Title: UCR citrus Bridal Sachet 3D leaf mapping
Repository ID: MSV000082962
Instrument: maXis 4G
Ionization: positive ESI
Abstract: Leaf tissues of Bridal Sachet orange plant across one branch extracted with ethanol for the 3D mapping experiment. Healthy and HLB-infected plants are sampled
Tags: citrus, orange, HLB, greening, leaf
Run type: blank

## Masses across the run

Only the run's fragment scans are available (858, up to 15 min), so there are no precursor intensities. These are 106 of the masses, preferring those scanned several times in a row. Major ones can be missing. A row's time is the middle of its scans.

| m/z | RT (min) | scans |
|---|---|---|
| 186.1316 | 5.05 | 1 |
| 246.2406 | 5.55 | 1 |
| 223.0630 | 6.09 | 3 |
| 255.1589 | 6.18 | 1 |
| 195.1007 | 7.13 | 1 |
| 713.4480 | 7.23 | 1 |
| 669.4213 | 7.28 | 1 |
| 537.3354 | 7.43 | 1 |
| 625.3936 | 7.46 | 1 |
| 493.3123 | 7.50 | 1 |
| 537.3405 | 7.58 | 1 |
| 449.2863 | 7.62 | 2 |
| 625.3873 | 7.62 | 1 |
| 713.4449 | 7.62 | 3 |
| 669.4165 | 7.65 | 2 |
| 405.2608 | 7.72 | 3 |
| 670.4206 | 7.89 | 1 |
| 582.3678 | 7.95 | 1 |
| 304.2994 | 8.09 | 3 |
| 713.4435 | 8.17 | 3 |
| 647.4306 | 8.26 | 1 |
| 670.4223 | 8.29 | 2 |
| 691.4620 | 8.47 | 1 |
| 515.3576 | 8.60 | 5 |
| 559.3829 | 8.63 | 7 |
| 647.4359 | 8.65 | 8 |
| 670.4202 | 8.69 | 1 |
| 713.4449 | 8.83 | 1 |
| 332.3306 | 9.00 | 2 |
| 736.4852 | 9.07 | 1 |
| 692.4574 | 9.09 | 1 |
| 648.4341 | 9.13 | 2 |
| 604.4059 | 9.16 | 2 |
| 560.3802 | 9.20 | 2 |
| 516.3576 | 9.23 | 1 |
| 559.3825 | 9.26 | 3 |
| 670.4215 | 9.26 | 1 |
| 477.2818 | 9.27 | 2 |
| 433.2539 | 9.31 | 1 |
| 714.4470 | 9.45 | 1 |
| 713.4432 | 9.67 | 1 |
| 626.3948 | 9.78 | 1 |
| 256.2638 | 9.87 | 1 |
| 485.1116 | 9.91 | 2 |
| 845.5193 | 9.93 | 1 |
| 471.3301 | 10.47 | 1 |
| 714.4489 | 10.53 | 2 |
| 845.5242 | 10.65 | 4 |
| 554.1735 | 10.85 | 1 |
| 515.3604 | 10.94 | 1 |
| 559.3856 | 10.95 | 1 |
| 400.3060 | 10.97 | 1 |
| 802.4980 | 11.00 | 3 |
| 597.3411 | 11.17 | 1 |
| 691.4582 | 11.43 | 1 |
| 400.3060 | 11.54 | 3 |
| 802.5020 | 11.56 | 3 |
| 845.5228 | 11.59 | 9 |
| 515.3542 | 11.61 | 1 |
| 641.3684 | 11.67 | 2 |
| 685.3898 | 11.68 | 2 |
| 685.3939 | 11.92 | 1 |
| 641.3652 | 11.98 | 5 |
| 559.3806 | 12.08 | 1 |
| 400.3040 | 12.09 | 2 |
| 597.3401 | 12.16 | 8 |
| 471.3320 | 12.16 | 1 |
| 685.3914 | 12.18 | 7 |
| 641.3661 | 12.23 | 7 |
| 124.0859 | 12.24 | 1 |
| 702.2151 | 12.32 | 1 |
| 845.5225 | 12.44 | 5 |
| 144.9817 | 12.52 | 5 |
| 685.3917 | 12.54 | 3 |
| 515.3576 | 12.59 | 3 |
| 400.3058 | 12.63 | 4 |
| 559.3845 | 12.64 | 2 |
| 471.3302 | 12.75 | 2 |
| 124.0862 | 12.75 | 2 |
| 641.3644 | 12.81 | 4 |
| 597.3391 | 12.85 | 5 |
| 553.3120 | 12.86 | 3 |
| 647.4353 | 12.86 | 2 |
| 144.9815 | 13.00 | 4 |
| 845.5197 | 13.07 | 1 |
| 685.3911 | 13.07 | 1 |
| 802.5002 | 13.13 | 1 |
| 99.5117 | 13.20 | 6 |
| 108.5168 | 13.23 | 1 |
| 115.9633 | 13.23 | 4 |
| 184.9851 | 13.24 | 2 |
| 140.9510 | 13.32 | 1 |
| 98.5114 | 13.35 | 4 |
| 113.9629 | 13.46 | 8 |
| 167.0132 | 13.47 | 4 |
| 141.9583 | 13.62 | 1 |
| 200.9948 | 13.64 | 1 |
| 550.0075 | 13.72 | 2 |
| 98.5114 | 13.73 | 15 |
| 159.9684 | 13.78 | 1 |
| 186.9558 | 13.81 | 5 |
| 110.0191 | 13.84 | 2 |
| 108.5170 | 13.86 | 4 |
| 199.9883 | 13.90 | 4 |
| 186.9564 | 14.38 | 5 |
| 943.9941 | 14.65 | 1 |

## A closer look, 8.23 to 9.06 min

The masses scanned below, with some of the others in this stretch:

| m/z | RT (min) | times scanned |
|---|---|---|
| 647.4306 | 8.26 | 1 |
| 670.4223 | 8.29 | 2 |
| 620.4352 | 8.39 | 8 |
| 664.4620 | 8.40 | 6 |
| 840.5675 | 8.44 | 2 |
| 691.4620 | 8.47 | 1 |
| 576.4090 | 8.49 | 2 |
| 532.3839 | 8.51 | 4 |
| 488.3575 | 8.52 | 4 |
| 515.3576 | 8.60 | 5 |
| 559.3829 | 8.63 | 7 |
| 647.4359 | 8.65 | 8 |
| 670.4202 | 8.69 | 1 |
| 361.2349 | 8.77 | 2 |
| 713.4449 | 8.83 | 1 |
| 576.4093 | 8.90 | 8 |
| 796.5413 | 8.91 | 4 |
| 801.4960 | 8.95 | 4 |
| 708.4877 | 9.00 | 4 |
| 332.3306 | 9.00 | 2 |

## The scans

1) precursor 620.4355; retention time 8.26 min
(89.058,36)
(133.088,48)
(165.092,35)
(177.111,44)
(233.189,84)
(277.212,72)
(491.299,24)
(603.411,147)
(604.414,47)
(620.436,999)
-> Ion formula C32H62NO10+; adduct and structure open. Class: Benzene and substituted derivatives.
Annotated peaks: 620.436 precursor | 603.411 C32H59O10+ loss of NH3 | 89.058 C4H9O2+

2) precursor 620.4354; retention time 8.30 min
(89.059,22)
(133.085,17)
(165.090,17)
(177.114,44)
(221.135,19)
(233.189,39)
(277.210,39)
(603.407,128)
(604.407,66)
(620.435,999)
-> Ion formula C32H62NO10+; adduct and structure open. Class: Benzene and substituted derivatives.
Annotated peaks: 620.435 precursor | 604.407 C31H58NO10+ loss of CH4 | 603.407 C32H59O10+ loss of NH3 | 133.085 C6H13O3+ | 89.059 C4H9O2+

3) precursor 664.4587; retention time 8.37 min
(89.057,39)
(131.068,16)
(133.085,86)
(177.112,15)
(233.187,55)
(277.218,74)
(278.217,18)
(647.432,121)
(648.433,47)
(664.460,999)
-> Ion formula C34H66NO11+; adduct and structure open.
Annotated peaks: 664.460 precursor | 647.432 C34H63O11+ loss of NH3 | 277.218 C18H29O2+ | 133.085 C6H13O3+

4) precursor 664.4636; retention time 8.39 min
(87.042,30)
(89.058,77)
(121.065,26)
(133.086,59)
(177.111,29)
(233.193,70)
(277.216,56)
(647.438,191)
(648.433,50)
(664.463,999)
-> Ion formula C34H66NO11+; adduct and structure open. Class: Benzene and substituted derivatives.
Annotated peaks: 664.463 precursor | 648.433 C33H62NO11+ loss of CH4 | 647.438 C34H63O11+ loss of NH3 | 277.216 C18H29O2+ | 133.086 C6H13O3+ | 89.058 C4H9O2+

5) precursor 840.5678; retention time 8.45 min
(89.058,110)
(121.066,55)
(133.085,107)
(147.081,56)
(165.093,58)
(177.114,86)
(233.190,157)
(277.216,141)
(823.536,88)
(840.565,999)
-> Best ion formula, uncertain: C42H82NO15+. This scan alone may not settle the call.
Annotated peaks: 840.565 precursor | 823.536 C42H79O15+ loss of NH3 | 277.216 C18H29O2+ | 147.081 C10H11O+ | 133.085 C6H13O3+

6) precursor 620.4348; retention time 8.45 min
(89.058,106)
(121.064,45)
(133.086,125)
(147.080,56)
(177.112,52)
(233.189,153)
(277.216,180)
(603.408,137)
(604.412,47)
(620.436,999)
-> Tentatively Igepal CA, CC(C)(C)CC(C)(C)c1ccc(OCCOCCOCCOCCOCCOCCOCCOCCOCCO)cc1 (C32H58O10, [M+NH4]+).
Annotated peaks: 620.436 precursor | 603.408 C32H59O10+ loss of NH3 | 277.216 C18H29O2+ | 147.080 C10H11O+ | 133.086 C6H13O3+ | 89.058 C4H9O2+
Candidates for C32H58O10 [M+NH4]+, with the chance of each: 0.58 Igepal CA, CC(C)(C)CC(C)(C)c1ccc(OCCOCCOCCOCCOCCOCCOCCOCCOCCO)cc1 | 0.13 CCCCCCCCc1ccc(OCCOCCOCCOCCOCCOCCOCCOCCOCCO)cc1 | 0.29 something else

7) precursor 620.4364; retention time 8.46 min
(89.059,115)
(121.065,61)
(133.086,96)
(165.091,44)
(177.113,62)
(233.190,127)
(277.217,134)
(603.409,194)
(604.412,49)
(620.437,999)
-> Tentatively Igepal CA, CC(C)(C)CC(C)(C)c1ccc(OCCOCCOCCOCCOCCOCCOCCOCCOCCO)cc1 (C32H58O10, [M+NH4]+). Class: Benzene and substituted derivatives.
Annotated peaks: 620.437 precursor | 603.409 C32H59O10+ loss of NH3 | 277.217 C18H29O2+ | 133.086 C6H13O3+ | 89.059 C4H9O2+
Candidates for C32H58O10 [M+NH4]+, with the chance of each: 0.59 Igepal CA, CC(C)(C)CC(C)(C)c1ccc(OCCOCCOCCOCCOCCOCCOCCOCCOCCO)cc1 | 0.13 CCCCCCCCc1ccc(OCCOCCOCCOCCOCCOCCOCCOCCOCCO)cc1 | 0.28 something else

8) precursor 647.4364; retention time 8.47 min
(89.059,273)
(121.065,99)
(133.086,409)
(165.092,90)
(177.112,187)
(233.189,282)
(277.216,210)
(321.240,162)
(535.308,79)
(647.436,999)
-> Ion C34H63O11+, likely [M+H]+ of C34H62O11; structure open.
Annotated peaks: 647.436 precursor | 535.308 C26H47O11+ | 321.240 C20H33O3+ | 277.216 C18H29O2+ | 133.086 C6H13O3+ | 89.059 C4H9O2+
Candidates for C34H62O11 [M+H]+, with the chance of each: 0.14 Oxtoxynol-10, CC(C)(C)CC(C)(C)c1ccc(OCCOCCOCCOCCOCCOCCOCCOCCOCCOCCO)cc1 | 0.09 CCCCCCCCc1ccc(OCCOCCOCCOCCOCCOCCOCCOCCOCCOCCO)cc1 | 0.77 something else

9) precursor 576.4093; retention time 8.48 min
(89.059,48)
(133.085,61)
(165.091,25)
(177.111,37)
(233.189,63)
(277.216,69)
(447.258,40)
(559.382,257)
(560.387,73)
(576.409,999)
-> [M+NH4]+ of C30H54O9, probably Anapoe-X-114, CC(C)(C)CC(C)(C)c1ccc(OCCOCCOCCOCCOCCOCCOCCOCCO)cc1. Class: Benzene and substituted derivatives.
Annotated peaks: 576.409 precursor | 559.382 C30H55O9+ loss of NH3 | 447.258 C22H39O9+ (*c1ccc(OCCOCCOCCOCCOCCOCCOCCOCCO)cc1) | 277.216 C18H29O2+ (*CCOCCOc1ccc(C(C)(C)CC(C)(C)C)cc1) | 133.085 C6H13O3+ (*CCOCCOCCO) | 89.059 C4H9O2+ (*CCOCCO)
Candidates for C30H54O9 [M+NH4]+, with the chance of each: 0.75 Anapoe-X-114, CC(C)(C)CC(C)(C)c1ccc(OCCOCCOCCOCCOCCOCCOCCOCCO)cc1 | 0.04 CCCCCCCCc1ccc(OCCOCCOCCOCCOCCOCCOCCOCCO)cc1 | 0.21 something else

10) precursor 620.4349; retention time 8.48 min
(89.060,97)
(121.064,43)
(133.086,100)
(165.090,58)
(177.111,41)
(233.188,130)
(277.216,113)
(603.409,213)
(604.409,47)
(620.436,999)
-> Tentatively Igepal CA, CC(C)(C)CC(C)(C)c1ccc(OCCOCCOCCOCCOCCOCCOCCOCCOCCO)cc1 (C32H58O10, [M+NH4]+). Class: Benzene and substituted derivatives.
Annotated peaks: 620.436 precursor | 603.409 C32H59O10+ loss of NH3 | 277.216 C18H29O2+ | 133.086 C6H13O3+ | 89.060 C4H9O2+
Candidates for C32H58O10 [M+NH4]+, with the chance of each: 0.59 Igepal CA, CC(C)(C)CC(C)(C)c1ccc(OCCOCCOCCOCCOCCOCCOCCOCCOCCO)cc1 | 0.13 CCCCCCCCc1ccc(OCCOCCOCCOCCOCCOCCOCCOCCOCCO)cc1 | 0.28 something else

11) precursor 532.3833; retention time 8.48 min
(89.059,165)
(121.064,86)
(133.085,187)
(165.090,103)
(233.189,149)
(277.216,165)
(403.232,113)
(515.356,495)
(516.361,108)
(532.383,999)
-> [M+NH4]+ of C28H50O8, probably CC(C)(C)CC(C)(C)c1ccc(OCCOCCOCCOCCOCCOCCOCCO)cc1. Class: Benzene and substituted derivatives.
Annotated peaks: 532.383 precursor | 515.356 C28H51O8+ loss of NH3 | 403.232 C20H35O8+ (*c1ccc(OCCOCCOCCOCCOCCOCCOCCO)cc1) | 277.216 C18H29O2+ (*CCOCCOc1ccc(C(C)(C)CC(C)(C)C)cc1)
Candidates for C28H50O8 [M+NH4]+, with the chance of each: 0.76 CC(C)(C)CC(C)(C)c1ccc(OCCOCCOCCOCCOCCOCCOCCO)cc1 | 0.24 something else

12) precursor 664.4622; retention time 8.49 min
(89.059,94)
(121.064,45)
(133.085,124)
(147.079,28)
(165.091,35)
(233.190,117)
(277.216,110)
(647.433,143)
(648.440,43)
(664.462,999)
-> Tentatively Oxtoxynol-10, CC(C)(C)CC(C)(C)c1ccc(OCCOCCOCCOCCOCCOCCOCCOCCOCCOCCO)cc1 (C34H62O11, [M+NH4]+). Class: Benzene and substituted derivatives.
Annotated peaks: 664.462 precursor | 647.433 C34H63O11+ loss of NH3 | 277.216 C18H29O2+ | 147.079 C10H11O+ | 133.085 C6H13O3+ | 89.059 C4H9O2+
Candidates for C34H62O11 [M+NH4]+, with the chance of each: 0.58 Oxtoxynol-10, CC(C)(C)CC(C)(C)c1ccc(OCCOCCOCCOCCOCCOCCOCCOCCOCCOCCO)cc1 | 0.10 CCCCCCCCc1ccc(OCCOCCOCCOCCOCCOCCOCCOCCOCCOCCO)cc1 | 0.04 CCCCCC(C)(C)c1ccc(OCCOCCOCCOCCOCCOCCOCCOCCOCCOCCO)cc1 | 0.28 something else

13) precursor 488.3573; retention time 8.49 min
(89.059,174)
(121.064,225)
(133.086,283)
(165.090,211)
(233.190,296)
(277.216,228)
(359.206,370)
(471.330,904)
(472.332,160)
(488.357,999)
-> [M+NH4]+ of C26H46O7, probably CC(C)(C)CC(C)(C)c1ccc(OCCOCCOCCOCCOCCOCCO)cc1. Class: Benzene and substituted derivatives.
Annotated peaks: 488.357 precursor | 471.330 C26H47O7+ loss of NH3 | 359.206 C18H31O7+ (*c1ccc(OCCOCCOCCOCCOCCOCCO)cc1)
Candidates for C26H46O7 [M+NH4]+, with the chance of each: 0.76 CC(C)(C)CC(C)(C)c1ccc(OCCOCCOCCOCCOCCOCCO)cc1 | 0.24 something else

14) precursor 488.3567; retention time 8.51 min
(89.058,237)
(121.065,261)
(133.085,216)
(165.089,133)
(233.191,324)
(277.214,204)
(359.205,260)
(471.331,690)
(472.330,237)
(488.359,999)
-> [M+NH4]+ of C26H46O7, probably CC(C)(C)CC(C)(C)c1ccc(OCCOCCOCCOCCOCCOCCO)cc1. Class: Benzene and substituted derivatives.
Annotated peaks: 488.359 precursor | 471.331 C26H47O7+ loss of NH3 | 359.205 C18H31O7+ (*c1ccc(OCCOCCOCCOCCOCCOCCO)cc1)
Candidates for C26H46O7 [M+NH4]+, with the chance of each: 0.75 CC(C)(C)CC(C)(C)c1ccc(OCCOCCOCCOCCOCCOCCO)cc1 | 0.25 something else

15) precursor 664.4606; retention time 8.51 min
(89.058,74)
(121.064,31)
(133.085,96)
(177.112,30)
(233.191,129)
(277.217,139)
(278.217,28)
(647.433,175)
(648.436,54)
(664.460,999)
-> Tentatively Oxtoxynol-10, CC(C)(C)CC(C)(C)c1ccc(OCCOCCOCCOCCOCCOCCOCCOCCOCCOCCO)cc1 (C34H62O11, [M+NH4]+).
Annotated peaks: 664.460 precursor | 647.433 C34H63O11+ loss of NH3 | 277.217 C18H29O2+ | 133.085 C6H13O3+ | 89.058 C4H9O2+
Candidates for C34H62O11 [M+NH4]+, with the chance of each: 0.59 Oxtoxynol-10, CC(C)(C)CC(C)(C)c1ccc(OCCOCCOCCOCCOCCOCCOCCOCCOCCOCCO)cc1 | 0.10 CCCCCCCCc1ccc(OCCOCCOCCOCCOCCOCCOCCOCCOCCOCCO)cc1 | 0.04 CCCCCC(C)(C)c1ccc(OCCOCCOCCOCCOCCOCCOCCOCCOCCOCCO)cc1 | 0.27 something else

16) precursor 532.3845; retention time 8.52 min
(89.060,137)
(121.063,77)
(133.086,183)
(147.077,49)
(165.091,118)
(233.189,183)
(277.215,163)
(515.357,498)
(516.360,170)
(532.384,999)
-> [M+NH4]+ of C28H50O8, probably CC(C)(C)CC(C)(C)c1ccc(OCCOCCOCCOCCOCCOCCOCCO)cc1. Class: Benzene and substituted derivatives.
Annotated peaks: 532.384 precursor | 515.357 C28H51O8+ loss of NH3 | 277.215 C18H29O2+ (*CCOCCOc1ccc(C(C)(C)CC(C)(C)C)cc1)
Candidates for C28H50O8 [M+NH4]+, with the chance of each: 0.75 CC(C)(C)CC(C)(C)c1ccc(OCCOCCOCCOCCOCCOCCOCCO)cc1 | 0.04 CCCCCC(C)(C)c1ccc(OCCOCCOCCOCCOCCOCCOCCO)cc1 | 0.21 something else

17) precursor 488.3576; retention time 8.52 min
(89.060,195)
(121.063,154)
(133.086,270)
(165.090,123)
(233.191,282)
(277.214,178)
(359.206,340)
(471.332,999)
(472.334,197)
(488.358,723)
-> [M+NH4]+ of C26H46O7, probably CC(C)(C)CC(C)(C)c1ccc(OCCOCCOCCOCCOCCOCCO)cc1. Class: Benzene and substituted derivatives.
Annotated peaks: 488.358 precursor | 471.332 C26H47O7+ loss of NH3 | 359.206 C18H31O7+ (*c1ccc(OCCOCCOCCOCCOCCOCCO)cc1)
Candidates for C26H46O7 [M+NH4]+, with the chance of each: 0.75 CC(C)(C)CC(C)(C)c1ccc(OCCOCCOCCOCCOCCOCCO)cc1 | 0.25 something else

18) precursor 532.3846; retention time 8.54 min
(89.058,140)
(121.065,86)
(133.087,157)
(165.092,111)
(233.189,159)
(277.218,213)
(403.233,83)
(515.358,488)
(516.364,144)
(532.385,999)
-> [M+NH4]+ of C28H50O8, probably CC(C)(C)CC(C)(C)c1ccc(OCCOCCOCCOCCOCCOCCOCCO)cc1. Class: Benzene and substituted derivatives.
Annotated peaks: 532.385 precursor | 515.358 C28H51O8+ loss of NH3 | 403.233 C20H35O8+ (*c1ccc(OCCOCCOCCOCCOCCOCCOCCO)cc1)
Candidates for C28H50O8 [M+NH4]+, with the chance of each: 0.74 CC(C)(C)CC(C)(C)c1ccc(OCCOCCOCCOCCOCCOCCOCCO)cc1 | 0.04 CCCCCC(C)(C)c1ccc(OCCOCCOCCOCCOCCOCCOCCO)cc1 | 0.22 something else

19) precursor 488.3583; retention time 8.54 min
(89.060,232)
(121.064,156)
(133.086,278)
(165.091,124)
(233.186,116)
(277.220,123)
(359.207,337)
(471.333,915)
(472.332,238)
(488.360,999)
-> [M+NH4]+ of C26H46O7, probably CC(C)(C)CC(C)(C)c1ccc(OCCOCCOCCOCCOCCOCCO)cc1. Class: Benzene and substituted derivatives.
Annotated peaks: 488.360 precursor | 471.333 C26H47O7+ loss of NH3 | 359.207 C18H31O7+ (*c1ccc(OCCOCCOCCOCCOCCOCCO)cc1)
Candidates for C26H46O7 [M+NH4]+, with the chance of each: 0.76 CC(C)(C)CC(C)(C)c1ccc(OCCOCCOCCOCCOCCOCCO)cc1 | 0.24 something else

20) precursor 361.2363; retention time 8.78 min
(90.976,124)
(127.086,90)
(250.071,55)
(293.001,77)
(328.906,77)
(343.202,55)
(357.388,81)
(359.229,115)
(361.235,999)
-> Best ion formula, uncertain: C22H33O4+. This scan alone may not settle the call.

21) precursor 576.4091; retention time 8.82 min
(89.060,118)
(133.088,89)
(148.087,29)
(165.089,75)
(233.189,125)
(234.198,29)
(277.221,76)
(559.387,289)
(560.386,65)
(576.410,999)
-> Ion formula C30H58NO9+; adduct and structure open. This scan alone may not settle the call.
Annotated peaks: 576.410 precursor | 559.387 C30H55O9+ loss of NH3 | 89.060 C4H9O2+

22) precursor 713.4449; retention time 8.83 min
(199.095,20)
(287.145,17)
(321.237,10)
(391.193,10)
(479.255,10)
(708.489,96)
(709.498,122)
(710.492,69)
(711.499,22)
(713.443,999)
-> Best ion formula, uncertain: C36H66NaO12+. This ion alone may not settle the call.

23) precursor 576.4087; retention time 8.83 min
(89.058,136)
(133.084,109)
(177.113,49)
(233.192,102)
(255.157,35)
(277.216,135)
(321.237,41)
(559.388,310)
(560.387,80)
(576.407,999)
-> Ion formula C30H58NO9+; adduct and structure open. This scan alone may not settle the call.

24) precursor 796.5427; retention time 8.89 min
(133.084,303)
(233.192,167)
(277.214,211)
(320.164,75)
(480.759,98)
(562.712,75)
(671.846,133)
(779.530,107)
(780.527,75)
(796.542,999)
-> Best ion formula, uncertain: C40H78NO14+. This scan alone may not settle the call.

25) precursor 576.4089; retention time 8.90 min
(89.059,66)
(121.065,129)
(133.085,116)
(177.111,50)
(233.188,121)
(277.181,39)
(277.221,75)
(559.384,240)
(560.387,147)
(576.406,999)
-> [M+NH4]+ of C30H54O9, probably Anapoe-X-114, CC(C)(C)CC(C)(C)c1ccc(OCCOCCOCCOCCOCCOCCOCCOCCO)cc1. Class: Benzene and substituted derivatives.
Annotated peaks: 576.406 precursor | 559.384 C30H55O9+ loss of NH3 | 133.085 C6H13O3+ (*CCOCCOCCO) | 89.059 C4H9O2+ (*CCOCCO)
Candidates for C30H54O9 [M+NH4]+, with the chance of each: 0.71 Anapoe-X-114, CC(C)(C)CC(C)(C)c1ccc(OCCOCCOCCOCCOCCOCCOCCOCCO)cc1 | 0.04 CCCCCCCCc1ccc(OCCOCCOCCOCCOCCOCCOCCOCCO)cc1 | 0.25 something else

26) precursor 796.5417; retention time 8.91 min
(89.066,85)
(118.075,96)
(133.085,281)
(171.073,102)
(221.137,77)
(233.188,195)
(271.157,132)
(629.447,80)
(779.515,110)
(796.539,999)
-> Best ion formula, uncertain: C40H78NO14+. This scan alone may not settle the call.
Annotated peaks: 796.539 precursor | 779.515 C40H75O14+ loss of NH3 | 629.447 C31H65O12+ | 221.137 C10H21O5+ | 133.085 C6H13O3+
Candidates for C40H74O14 [M+NH4]+, with the chance of each: 0.10 CCCCCCCCc1ccc(OCCOCCOCCOCCOCCOCCOCCOCCOCCOCCOCCOCCOCCO)cc1 | 0.09 Triton X-100.13, CC(C)(C)CC(C)(C)c1ccc(OCCOCCOCCOCCOCCOCCOCCOCCOCCOCCOCCOCCOCCO)cc1 | 0.81 something else

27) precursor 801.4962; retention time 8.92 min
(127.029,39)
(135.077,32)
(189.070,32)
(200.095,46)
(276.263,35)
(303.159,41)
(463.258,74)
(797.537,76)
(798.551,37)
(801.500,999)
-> Best ion formula, uncertain: C40H74NaO14+. This ion alone may not settle the call.

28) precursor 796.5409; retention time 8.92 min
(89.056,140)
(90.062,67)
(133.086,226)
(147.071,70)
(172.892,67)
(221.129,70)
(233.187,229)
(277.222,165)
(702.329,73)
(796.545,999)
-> Best ion formula, uncertain: C40H78NO14+. This scan alone may not settle the call.

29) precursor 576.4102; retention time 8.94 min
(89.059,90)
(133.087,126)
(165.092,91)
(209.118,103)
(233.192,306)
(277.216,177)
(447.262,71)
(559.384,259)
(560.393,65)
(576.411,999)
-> Ion formula C30H58NO9+; adduct and structure open.
Annotated peaks: 576.411 precursor | 559.384 C30H55O9+ loss of NH3 | 447.262 C22H39O9+ | 277.216 C18H29O2+ | 209.118 C12H17O3+ | 89.059 C4H9O2+

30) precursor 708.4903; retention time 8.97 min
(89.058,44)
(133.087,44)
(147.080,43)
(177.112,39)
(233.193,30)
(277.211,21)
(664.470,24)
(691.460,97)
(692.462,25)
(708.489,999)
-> Ion C36H70NO12+, likely [M+NH4]+ of C36H66O12; structure open. This scan alone may not settle the call.
Annotated peaks: 708.489 precursor | 691.460 C36H67O12+ loss of NH3 | 147.080 C10H11O+ | 133.087 C6H13O3+ | 89.058 C4H9O2+
Candidates for C36H66O12 [M+NH4]+, with the chance of each: 0.42 Octoxynol-11, CC(C)(C)CC(C)(C)c1ccc(OCCOCCOCCOCCOCCOCCOCCOCCOCCOCCOCCO)cc1 | 0.09 CCCCCCCCc1ccc(OCCOCCOCCOCCOCCOCCOCCOCCOCCOCCOCCO)cc1 | 0.49 something else

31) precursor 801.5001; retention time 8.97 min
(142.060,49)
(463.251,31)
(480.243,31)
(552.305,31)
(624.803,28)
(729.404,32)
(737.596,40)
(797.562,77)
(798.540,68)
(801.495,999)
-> Best ion formula, uncertain: C40H74NaO14+. This ion alone may not settle the call.

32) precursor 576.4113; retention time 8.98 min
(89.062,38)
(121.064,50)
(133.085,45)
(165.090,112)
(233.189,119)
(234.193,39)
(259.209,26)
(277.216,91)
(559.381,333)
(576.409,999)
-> Tentatively Anapoe-X-114, CC(C)(C)CC(C)(C)c1ccc(OCCOCCOCCOCCOCCOCCOCCOCCO)cc1 (C30H54O9, [M+NH4]+). This scan alone may not settle the call.
Annotated peaks: 576.409 precursor | 559.381 C30H55O9+ loss of NH3 | 277.216 C18H29O2+ | 133.085 C6H13O3+
Candidates for C30H54O9 [M+NH4]+, with the chance of each: 0.53 Anapoe-X-114, CC(C)(C)CC(C)(C)c1ccc(OCCOCCOCCOCCOCCOCCOCCOCCO)cc1 | 0.04 CCCCCCCCc1ccc(OCCOCCOCCOCCOCCOCCOCCOCCO)cc1 | 0.43 something else

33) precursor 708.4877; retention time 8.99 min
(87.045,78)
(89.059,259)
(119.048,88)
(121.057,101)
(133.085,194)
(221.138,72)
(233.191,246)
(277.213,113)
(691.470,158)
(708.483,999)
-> Ion C36H70NO12+, likely [M+NH4]+ of C36H66O12; structure open. This scan alone may not settle the call.
Annotated peaks: 708.483 precursor | 277.213 C18H29O2+ | 221.138 C10H21O5+ | 133.085 C6H13O3+ | 119.048 C8H7O+ | 89.059 C4H9O2+ | 87.045 C4H7O2+
Candidates for C36H66O12 [M+NH4]+, with the chance of each: 0.16 Octoxynol-11, CC(C)(C)CC(C)(C)c1ccc(OCCOCCOCCOCCOCCOCCOCCOCCOCCOCCOCCO)cc1 | 0.16 CCCCCCCCc1ccc(OCCOCCOCCOCCOCCOCCOCCOCCOCCOCCOCCO)cc1 | 0.68 something else

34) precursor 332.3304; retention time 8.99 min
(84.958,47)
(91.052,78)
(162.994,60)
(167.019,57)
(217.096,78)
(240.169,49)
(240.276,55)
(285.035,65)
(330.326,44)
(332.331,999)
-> Ion formula C23H42N+; adduct and structure open. This scan alone may not settle the call.

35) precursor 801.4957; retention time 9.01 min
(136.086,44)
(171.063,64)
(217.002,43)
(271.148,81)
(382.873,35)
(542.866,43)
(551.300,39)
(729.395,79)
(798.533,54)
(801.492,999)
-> Best ion formula, uncertain: C40H74NaO14+. This ion alone may not settle the call.

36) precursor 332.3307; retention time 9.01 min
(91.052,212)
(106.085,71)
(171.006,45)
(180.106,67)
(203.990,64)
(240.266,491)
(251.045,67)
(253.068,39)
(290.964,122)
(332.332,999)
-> [M]+ of C23H42N; a weak lead is Benzyl-dimethyl-tetradecylammonium, CCCCCCCCCCCCCC[N+](C)(C)Cc1ccccc1 or something close to it.

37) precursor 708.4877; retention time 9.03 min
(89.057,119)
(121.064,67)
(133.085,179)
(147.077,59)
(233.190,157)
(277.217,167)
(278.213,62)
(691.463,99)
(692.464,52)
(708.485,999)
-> Best ion formula, uncertain: C36H70NO12+.
Annotated peaks: 708.485 precursor | 691.463 C36H67O12+ loss of NH3 | 278.213 C17H28NO2+ | 277.217 C18H29O2+ | 133.085 C6H13O3+
Candidates for C36H66O12 [M+NH4]+, with the chance of each: 0.18 Octoxynol-11, CC(C)(C)CC(C)(C)c1ccc(OCCOCCOCCOCCOCCOCCOCCOCCOCCOCCOCCO)cc1 | 0.04 CCCCCCCCc1ccc(OCCOCCOCCOCCOCCOCCOCCOCCOCCOCCOCCO)cc1 | 0.78 something else

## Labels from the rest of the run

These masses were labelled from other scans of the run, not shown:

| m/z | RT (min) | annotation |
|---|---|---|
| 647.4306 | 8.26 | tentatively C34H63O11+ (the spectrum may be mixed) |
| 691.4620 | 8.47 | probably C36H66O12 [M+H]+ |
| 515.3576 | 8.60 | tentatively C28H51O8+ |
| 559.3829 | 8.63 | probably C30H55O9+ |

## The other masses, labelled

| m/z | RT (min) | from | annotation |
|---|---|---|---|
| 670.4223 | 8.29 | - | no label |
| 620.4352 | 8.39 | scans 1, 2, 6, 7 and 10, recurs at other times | tentatively Igepal CA, C32H58O10 [M+NH4]+, usually a lab contaminant (perhaps background, or a peak's tail) |
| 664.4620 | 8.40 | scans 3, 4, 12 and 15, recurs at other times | tentatively Oxtoxynol-10, C34H62O11 [M+NH4]+, usually a lab contaminant (perhaps background, or a peak's tail) |
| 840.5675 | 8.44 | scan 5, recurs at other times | tentatively C42H82NO15+ (perhaps background, or a peak's tail) |
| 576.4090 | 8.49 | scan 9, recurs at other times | likely Anapoe-X-114, C30H54O9 [M+NH4]+, usually a lab contaminant (perhaps background, or a peak's tail) |
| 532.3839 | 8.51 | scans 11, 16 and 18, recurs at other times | likely CC(C)(C)CC(C)(C)c1ccc(OCCOCCOCCOCCOCCOCCOCCO)cc1, C28H50O8 [M+NH4]+, usually a lab contaminant (perhaps background, or a peak's tail) |
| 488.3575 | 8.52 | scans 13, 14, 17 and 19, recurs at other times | likely CC(C)(C)CC(C)(C)c1ccc(OCCOCCOCCOCCOCCOCCO)cc1, C26H46O7 [M+NH4]+, usually a lab contaminant (perhaps background, or a peak's tail) |
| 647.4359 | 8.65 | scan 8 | probably C34H62O11 [M+H]+ |
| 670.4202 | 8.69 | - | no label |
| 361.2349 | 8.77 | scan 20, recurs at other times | tentatively C22H33O4+ (perhaps background, or a peak's tail) |
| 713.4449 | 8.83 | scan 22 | tentatively C36H66NaO12+ |
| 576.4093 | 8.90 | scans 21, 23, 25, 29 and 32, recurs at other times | likely Anapoe-X-114, C30H54O9 [M+NH4]+, usually a lab contaminant (perhaps background, or a peak's tail) |
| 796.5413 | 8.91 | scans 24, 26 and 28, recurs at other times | tentatively C40H78NO14+ (perhaps background, or a peak's tail) |
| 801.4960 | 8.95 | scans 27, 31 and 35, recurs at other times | tentatively C40H74NaO14+ (perhaps background, or a peak's tail) |
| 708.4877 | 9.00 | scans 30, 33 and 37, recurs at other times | probably C36H66O12 [M+NH4]+ (perhaps background, or a peak's tail) |
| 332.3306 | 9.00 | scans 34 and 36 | tentatively Benzyl-dimethyl-tetradecylammonium or an isomer, C23H42N [M]+, usually a lab contaminant |